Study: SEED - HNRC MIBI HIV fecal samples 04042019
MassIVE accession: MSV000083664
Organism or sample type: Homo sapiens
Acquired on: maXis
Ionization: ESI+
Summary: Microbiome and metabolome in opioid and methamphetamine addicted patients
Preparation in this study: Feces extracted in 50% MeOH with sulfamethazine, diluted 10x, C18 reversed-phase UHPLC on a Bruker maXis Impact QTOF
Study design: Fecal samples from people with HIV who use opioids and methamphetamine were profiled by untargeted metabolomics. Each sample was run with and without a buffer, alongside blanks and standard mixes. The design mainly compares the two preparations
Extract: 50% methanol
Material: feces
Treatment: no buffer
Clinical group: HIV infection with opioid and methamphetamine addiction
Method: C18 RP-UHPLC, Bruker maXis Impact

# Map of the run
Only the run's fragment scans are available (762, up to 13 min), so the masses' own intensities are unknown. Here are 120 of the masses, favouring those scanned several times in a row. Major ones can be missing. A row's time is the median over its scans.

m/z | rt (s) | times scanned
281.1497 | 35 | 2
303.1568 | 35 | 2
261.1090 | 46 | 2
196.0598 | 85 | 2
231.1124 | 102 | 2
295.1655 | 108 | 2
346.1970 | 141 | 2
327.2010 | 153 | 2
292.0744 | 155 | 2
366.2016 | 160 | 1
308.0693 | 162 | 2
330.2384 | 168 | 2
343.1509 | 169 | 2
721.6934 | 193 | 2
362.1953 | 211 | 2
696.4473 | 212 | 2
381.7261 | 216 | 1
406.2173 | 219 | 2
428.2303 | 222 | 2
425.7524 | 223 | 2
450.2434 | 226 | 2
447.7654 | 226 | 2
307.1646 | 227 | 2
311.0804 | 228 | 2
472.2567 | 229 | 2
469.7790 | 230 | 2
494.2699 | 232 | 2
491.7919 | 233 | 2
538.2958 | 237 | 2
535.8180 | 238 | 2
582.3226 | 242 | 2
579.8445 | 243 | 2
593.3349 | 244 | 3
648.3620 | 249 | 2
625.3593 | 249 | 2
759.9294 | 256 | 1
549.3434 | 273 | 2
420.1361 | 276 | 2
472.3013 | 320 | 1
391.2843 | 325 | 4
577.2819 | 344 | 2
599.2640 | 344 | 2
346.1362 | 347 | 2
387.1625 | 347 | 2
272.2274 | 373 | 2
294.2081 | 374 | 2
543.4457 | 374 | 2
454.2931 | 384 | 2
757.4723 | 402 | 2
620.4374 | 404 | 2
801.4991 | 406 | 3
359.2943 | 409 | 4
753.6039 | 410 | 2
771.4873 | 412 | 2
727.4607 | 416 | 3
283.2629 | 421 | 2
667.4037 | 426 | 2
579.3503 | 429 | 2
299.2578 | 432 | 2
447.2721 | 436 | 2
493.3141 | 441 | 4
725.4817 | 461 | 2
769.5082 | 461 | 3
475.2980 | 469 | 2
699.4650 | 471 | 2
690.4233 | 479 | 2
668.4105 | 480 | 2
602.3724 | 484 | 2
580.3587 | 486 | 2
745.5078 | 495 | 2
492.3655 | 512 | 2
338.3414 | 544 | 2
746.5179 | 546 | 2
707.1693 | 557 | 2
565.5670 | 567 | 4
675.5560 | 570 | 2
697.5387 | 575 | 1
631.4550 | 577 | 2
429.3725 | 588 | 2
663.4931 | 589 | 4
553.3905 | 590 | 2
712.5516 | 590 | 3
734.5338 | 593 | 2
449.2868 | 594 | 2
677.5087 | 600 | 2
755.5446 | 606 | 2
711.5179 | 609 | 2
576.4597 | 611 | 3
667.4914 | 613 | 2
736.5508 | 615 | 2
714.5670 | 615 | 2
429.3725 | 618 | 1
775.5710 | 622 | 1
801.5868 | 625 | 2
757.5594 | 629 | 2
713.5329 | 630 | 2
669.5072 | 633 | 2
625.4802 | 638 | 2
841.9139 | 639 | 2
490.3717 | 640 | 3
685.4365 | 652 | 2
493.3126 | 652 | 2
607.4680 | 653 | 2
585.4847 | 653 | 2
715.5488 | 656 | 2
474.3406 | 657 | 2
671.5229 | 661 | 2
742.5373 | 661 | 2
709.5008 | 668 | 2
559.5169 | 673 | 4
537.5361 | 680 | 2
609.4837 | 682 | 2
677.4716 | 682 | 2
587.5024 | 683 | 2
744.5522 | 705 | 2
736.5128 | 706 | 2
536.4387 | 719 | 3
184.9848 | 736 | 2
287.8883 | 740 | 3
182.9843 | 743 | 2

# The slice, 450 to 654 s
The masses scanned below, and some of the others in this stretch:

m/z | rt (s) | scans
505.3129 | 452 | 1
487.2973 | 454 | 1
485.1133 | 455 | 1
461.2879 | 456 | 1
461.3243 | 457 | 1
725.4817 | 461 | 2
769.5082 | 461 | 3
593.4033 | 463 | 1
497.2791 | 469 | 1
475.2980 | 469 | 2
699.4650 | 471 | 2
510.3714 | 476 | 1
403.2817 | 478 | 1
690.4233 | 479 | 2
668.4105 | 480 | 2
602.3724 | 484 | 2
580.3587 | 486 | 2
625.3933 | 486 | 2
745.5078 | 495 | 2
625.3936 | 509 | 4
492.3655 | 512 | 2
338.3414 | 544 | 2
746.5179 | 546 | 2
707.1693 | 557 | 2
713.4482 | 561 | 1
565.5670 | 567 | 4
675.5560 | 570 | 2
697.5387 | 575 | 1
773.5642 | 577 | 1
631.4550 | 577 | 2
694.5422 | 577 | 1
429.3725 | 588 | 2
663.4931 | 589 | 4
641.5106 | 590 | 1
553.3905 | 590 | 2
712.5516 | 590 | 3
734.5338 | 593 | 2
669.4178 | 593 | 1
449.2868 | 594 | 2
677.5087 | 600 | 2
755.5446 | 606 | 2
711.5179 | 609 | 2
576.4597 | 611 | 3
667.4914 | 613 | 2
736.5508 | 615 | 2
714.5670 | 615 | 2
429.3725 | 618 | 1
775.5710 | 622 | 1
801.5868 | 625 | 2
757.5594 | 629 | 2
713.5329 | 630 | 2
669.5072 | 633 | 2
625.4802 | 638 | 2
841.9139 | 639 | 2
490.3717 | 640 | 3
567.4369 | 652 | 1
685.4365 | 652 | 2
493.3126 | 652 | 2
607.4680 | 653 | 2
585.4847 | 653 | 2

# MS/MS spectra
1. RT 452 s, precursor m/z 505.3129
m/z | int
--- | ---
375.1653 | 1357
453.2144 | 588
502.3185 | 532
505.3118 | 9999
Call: Ion formula probably C27H46NaO7+. Another ion of the same compound would help confirm this.

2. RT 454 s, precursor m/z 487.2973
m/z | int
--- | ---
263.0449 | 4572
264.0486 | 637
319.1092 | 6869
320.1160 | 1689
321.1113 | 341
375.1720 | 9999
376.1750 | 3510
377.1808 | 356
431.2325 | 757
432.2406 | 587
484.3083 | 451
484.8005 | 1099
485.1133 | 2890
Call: Tentatively CC(C)(C)c1cc2c(c(C(C)(C)C)c1)OP(=O)(O)Oc1c(cc(C(C)(C)C)cc1C(C)(C)C)C2 (C29H43O4P, [M+H]+). Likely class: Organic phosphoric acids and derivatives.
Structure candidates for C29H43O4P [M+H]+, most likely first:
CC(C)(C)c1cc2c(c(C(C)(C)C)c1)OP(=O)(O)Oc1c(cc(C(C)(C)C)cc1C(C)(C)C)C2: 58%
something else: 42%
Peak assignments:
263.0449: C13H12O4P+
319.1092: C17H20O4P+
320.1160: C17H21O4P+•
375.1720: C21H28O4P+
431.2325: C25H36O4P+

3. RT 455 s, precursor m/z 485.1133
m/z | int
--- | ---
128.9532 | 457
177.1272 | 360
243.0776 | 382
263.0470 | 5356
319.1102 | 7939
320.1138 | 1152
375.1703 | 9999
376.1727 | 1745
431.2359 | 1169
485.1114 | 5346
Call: Ion formula probably C23H21F3N2NaO3S+. Another ion of the same compound would help confirm this.

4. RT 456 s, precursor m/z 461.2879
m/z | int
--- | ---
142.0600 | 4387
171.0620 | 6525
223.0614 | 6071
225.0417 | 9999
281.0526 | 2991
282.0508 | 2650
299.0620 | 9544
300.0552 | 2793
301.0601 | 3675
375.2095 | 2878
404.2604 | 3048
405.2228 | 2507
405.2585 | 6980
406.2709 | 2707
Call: Mass differences fit C4H8 to 405.2228. Fragments with one fitting formula: 142.0600 C5H8N3O2+.

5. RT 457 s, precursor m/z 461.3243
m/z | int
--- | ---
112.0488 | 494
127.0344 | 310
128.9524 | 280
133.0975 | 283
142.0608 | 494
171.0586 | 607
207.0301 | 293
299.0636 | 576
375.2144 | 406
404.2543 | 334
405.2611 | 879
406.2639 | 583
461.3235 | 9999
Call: Composition C26H46NaO5+; not identified further. A better scan would help confirm this.

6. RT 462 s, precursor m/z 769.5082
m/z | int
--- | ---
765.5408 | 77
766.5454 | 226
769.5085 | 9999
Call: Ion formula probably C40H74NaO12+. Another ion of the same compound would help confirm this.

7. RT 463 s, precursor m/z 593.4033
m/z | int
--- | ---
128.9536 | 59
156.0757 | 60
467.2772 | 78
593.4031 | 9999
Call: Ion formula probably C32H58NaO8+. A better scan would help confirm this.

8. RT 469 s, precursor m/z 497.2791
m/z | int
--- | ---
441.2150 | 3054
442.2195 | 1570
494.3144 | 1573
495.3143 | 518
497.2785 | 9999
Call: Composition C28H43NaO4P+; not identified further. Another ion of the same compound would help confirm this.

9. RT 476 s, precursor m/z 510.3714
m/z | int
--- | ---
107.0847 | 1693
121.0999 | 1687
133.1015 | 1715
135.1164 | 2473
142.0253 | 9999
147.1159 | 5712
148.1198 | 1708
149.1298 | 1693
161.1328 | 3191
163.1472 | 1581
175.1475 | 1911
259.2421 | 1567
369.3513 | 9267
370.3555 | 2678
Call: Likely formula C29H52NO4P ([M+H]+, ion C29H53NO4P+). Likely class: Steroids and steroid derivatives.
Structure candidates for C29H52NO4P [M+H]+, most likely first:
CC(C)CCCC(C)C1CCC2C3CC=C4CC(OP(=O)(O)OCCN)CCC4(C)C3CCC12C: 22%
CC(C)CCCC(C)C1CCC2C3CC=C4CC(NCCOP(=O)(O)O)CCC4(C)C3CCC12C (in silico): 4%
something else: 74%
Peak assignments:
107.0847: C8H11+
121.0999: C9H13+
133.1015: C10H13+
135.1164: C10H15+
142.0253: C2H9NO4P+
147.1159: C11H15+
161.1328: C12H17+
163.1472: C12H19+
175.1475: C13H19+
259.2421: C19H31+
369.3513: C27H45+

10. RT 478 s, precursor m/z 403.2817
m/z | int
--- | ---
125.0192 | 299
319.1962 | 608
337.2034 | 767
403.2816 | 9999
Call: Ion formula probably C23H40NaO4+. A better scan would help confirm this.

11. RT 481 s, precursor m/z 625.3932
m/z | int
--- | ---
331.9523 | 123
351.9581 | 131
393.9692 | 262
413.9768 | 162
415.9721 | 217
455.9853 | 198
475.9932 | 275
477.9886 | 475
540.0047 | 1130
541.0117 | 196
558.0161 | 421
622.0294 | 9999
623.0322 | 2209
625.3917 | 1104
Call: Ion formula probably C34H57O10+. The call may need more than this one scan. Much of the strong signal is not assigned to this ion.

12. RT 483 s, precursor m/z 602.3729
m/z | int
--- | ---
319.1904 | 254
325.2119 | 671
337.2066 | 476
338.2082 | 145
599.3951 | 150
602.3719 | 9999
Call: Ion formula probably C27H56NO13+. A better scan would help confirm this.

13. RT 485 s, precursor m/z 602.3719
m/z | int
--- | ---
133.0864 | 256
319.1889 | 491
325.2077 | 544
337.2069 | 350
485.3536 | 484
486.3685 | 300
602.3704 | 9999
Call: Ion formula probably C27H56NO13+. A better scan would help confirm this.
Peak assignments:
133.0864: C6H13O3+
319.1889: C19H27O4+
602.3704: precursor

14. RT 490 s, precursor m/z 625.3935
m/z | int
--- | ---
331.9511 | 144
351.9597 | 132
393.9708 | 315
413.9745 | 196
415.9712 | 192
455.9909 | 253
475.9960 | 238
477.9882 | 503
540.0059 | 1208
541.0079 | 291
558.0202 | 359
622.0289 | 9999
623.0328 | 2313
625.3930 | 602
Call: Ion formula probably C34H57O10+. The call may need more than this one scan. Much of the strong signal is not assigned to this ion.

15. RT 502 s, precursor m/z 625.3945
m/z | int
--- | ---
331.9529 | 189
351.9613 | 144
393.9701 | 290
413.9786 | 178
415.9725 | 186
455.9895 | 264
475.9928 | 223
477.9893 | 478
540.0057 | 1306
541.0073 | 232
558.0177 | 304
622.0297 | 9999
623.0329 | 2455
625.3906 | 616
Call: Ion formula probably C34H57O10+. The call may need more than this one scan. Much of the strong signal is not assigned to this ion.

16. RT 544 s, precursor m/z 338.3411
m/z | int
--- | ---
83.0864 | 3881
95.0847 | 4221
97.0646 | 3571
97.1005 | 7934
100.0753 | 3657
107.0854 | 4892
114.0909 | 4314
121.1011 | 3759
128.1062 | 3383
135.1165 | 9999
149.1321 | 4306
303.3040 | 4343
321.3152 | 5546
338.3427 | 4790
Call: Lipid FA 22:1 amide (C22H43NO, [M+H]+), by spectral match. Belongs to fatty acid amide.
Peak assignments:
95.0847: C7H11+
97.0646: C6H9O+
97.1005: C7H13+
100.0753: C5H10NO+
107.0854: C8H11+
114.0909: C6H12NO+
121.1011: C9H13+
128.1062: C7H14NO+
135.1165: C10H15+
149.1321: C11H17+
303.3040: C22H39+
321.3152: C22H41O+
338.3427: precursor

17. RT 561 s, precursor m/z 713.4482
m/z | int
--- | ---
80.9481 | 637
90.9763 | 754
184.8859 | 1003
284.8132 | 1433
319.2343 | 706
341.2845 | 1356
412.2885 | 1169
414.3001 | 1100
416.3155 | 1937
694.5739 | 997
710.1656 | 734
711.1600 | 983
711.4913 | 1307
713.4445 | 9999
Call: Ion formula probably C36H66NaO12+. Another ion of the same compound would help confirm this.

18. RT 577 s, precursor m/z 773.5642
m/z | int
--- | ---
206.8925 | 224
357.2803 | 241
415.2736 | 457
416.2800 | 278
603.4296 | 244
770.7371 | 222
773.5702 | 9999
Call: Ion formula probably C48H78NaO6+. Another ion of the same compound would help confirm this.

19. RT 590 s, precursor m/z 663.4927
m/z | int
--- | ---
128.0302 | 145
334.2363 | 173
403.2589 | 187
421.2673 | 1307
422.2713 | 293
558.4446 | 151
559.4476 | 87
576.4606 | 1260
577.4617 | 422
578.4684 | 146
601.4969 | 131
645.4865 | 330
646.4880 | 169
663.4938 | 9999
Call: [M+Na]+ of C36H68N2O7; a weak lead is Topostin D (D640), CCCCCCCCCCCCCC(CC(=O)NCC(=O)NC(CO)C(=O)O)OC(=O)CCCCCCCCCCCC(C)C or something close to it. Likely class: Carboxylic acids and derivatives.
Peak assignments:
334.2363: C20H32NO3+
421.2673: C21H38N2NaO5+
558.4446: C33H61NNaO4+
559.4476: C34H59N2O4+
646.4880: C36H67N2NaO6+•
663.4938: precursor

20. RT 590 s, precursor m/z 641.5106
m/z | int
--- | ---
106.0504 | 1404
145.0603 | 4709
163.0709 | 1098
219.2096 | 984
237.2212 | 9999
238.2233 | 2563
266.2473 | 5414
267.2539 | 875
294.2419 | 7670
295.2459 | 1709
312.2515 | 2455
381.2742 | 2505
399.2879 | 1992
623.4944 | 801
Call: Comes out with scan 19, and together they fit one molecule, C36H68N2O7, as [M+Na]+ there and [M+H]+ here. That would make the ion C36H69N2O7+.
Structure candidates for C36H68N2O7 [M+H]+, most likely first:
Topostin D (D640), CCCCCCCCCCCCCC(CC(=O)NCC(=O)NC(CO)C(=O)O)OC(=O)CCCCCCCCCCCC(C)C: 21%
CC(C)CCCCCCCCCCCC(=O)OC(CCCCCCCCCCC(C)C)CC(=O)NCC(=O)NC(CO)C(=O)O: 20%
NAGlySer 15:0/16:0, CCCCCCCCCCCCCCC(=O)OC(CCCCCCCC)CCCCCCC(=O)NCC(=O)NC(CO)C(=O)O: 13%
something else: 46%
Peak assignments:
106.0504: C3H8NO3+
145.0603: C5H9N2O3+
163.0709: C5H11N2O4+
219.2096: C16H27+
237.2212: C16H29O+
266.2473: C17H32NO+
294.2419: C18H32NO2+
312.2515: C18H34NO3+
381.2742: C21H37N2O4+
623.4944: C36H67N2O6+

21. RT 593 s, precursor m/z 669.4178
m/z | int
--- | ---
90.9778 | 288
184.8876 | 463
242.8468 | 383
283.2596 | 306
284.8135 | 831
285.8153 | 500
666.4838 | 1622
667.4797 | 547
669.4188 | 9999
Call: Composition C34H62NaO11+; not identified further. Another ion of the same compound would help confirm this.

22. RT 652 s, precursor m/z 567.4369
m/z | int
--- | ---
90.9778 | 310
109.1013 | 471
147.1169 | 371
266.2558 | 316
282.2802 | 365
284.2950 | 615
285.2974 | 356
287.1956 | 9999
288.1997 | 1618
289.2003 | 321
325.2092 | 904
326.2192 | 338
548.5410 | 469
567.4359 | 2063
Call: Ranked ion formulas (unconfirmed): C32H59N2O6+, score 0.28.

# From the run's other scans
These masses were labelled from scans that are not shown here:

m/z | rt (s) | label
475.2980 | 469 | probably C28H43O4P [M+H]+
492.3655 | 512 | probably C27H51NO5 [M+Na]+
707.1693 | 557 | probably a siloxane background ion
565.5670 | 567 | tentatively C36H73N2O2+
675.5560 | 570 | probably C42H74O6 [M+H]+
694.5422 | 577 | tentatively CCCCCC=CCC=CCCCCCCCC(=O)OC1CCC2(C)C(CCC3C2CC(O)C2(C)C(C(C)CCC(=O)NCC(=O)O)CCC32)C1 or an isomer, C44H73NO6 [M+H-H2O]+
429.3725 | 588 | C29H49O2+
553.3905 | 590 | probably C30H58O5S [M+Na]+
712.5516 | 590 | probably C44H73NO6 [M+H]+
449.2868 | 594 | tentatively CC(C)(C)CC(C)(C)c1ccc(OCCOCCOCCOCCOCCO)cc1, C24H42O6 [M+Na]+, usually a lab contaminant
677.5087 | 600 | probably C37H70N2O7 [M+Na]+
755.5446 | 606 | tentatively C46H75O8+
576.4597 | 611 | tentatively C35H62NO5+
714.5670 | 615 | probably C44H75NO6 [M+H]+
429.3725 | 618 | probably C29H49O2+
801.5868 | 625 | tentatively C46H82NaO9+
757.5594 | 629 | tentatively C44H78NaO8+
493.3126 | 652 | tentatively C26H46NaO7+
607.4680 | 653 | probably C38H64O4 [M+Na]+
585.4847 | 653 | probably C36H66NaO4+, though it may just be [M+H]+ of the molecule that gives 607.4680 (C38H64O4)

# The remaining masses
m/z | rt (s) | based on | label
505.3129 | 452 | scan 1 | tentatively C27H46NaO7+
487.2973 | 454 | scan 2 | tentatively CC(C)(C)c1cc2c(c(C(C)(C)C)c1)OP(=O)(O)Oc1c(cc(C(C)(C)C)cc1C(C)(C)C)C2, C29H43O4P [M+H]+, usually a lab contaminant
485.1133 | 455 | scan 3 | tentatively C23H21F3N2NaO3S+
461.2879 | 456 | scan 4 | unassigned
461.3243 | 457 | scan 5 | probably C26H46NaO5+
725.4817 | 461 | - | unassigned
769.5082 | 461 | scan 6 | tentatively C40H74NaO12+
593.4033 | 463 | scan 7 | tentatively C32H58NaO8+
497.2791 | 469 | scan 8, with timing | probably [M+Na]+ of the molecule that gives 475.2980 (C28H43O4P)
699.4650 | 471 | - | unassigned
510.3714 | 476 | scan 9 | probably C29H52NO4P [M+H]+
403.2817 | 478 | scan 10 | tentatively C23H40NaO4+
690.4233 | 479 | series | likely a PEG-type polymer or detergent, in a series 44.026 Da apart in neutral mass
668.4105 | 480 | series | likely a PEG-type polymer or detergent, in a series 44.026 Da apart in neutral mass
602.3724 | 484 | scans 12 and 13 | tentatively C27H56NO13+, in a PEG-type series, so probably a contaminant
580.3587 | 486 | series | likely a PEG-type polymer or detergent, in a series 44.026 Da apart in neutral mass
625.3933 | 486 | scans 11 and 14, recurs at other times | tentatively C34H57O10+ (the spectrum may be mixed) (perhaps background, or a peak's tail)
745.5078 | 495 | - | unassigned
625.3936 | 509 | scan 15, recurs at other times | tentatively C34H57O10+ (the spectrum may be mixed) (perhaps background, or a peak's tail)
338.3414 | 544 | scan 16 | putatively FA 22:1 amide, C22H43NO [M+H]+, usually a lab contaminant
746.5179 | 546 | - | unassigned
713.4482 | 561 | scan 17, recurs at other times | tentatively C36H66NaO12+ (perhaps background, or a peak's tail)
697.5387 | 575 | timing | probably [M+Na]+ of the molecule that gives 675.5560 (C42H74O6)
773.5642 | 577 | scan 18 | tentatively C48H78NaO6+
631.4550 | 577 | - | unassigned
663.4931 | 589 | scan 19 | tentatively Topostin D (D640) or an isomer, C36H68N2O7 [M+Na]+
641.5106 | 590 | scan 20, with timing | probably [M+H]+ of the molecule that gives 663.4931 (tentatively Topostin D (D640) or an isomer)
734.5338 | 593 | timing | probably [M+Na]+ of the molecule that gives 712.5516 (C44H73NO6)
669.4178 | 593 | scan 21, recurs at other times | probably C34H62NaO11+ (perhaps background, or a peak's tail)
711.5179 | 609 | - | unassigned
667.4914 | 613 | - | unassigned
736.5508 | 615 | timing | probably [M+Na]+ of the molecule that gives 714.5670 (C44H75NO6)
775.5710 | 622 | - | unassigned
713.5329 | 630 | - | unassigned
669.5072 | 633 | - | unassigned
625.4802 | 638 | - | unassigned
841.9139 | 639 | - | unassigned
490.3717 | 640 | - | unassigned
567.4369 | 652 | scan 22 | unassigned
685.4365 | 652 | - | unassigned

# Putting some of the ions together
- At 469 s, 2 masses probably come from one molecule, C28H43O4P: 475.2980 [M+H]+ and 497.2791 [M+Na]+.
- At 570 s, 2 masses probably come from one molecule, C42H74O6: 675.5560 [M+H]+ and 697.5387 [M+Na]+.
- At 589 s, 2 masses probably come from one molecule, tentatively Topostin D (D640) or an isomer (C36H68N2O7): 663.4931 [M+Na]+ and 641.5106 [M+H]+.
- At 590 s, 2 masses probably come from one molecule, C44H73NO6: 712.5516 [M+H]+ and 734.5338 [M+Na]+.
- At 615 s, 2 masses probably come from one molecule, C44H75NO6: 714.5670 [M+H]+ and 736.5508 [M+Na]+.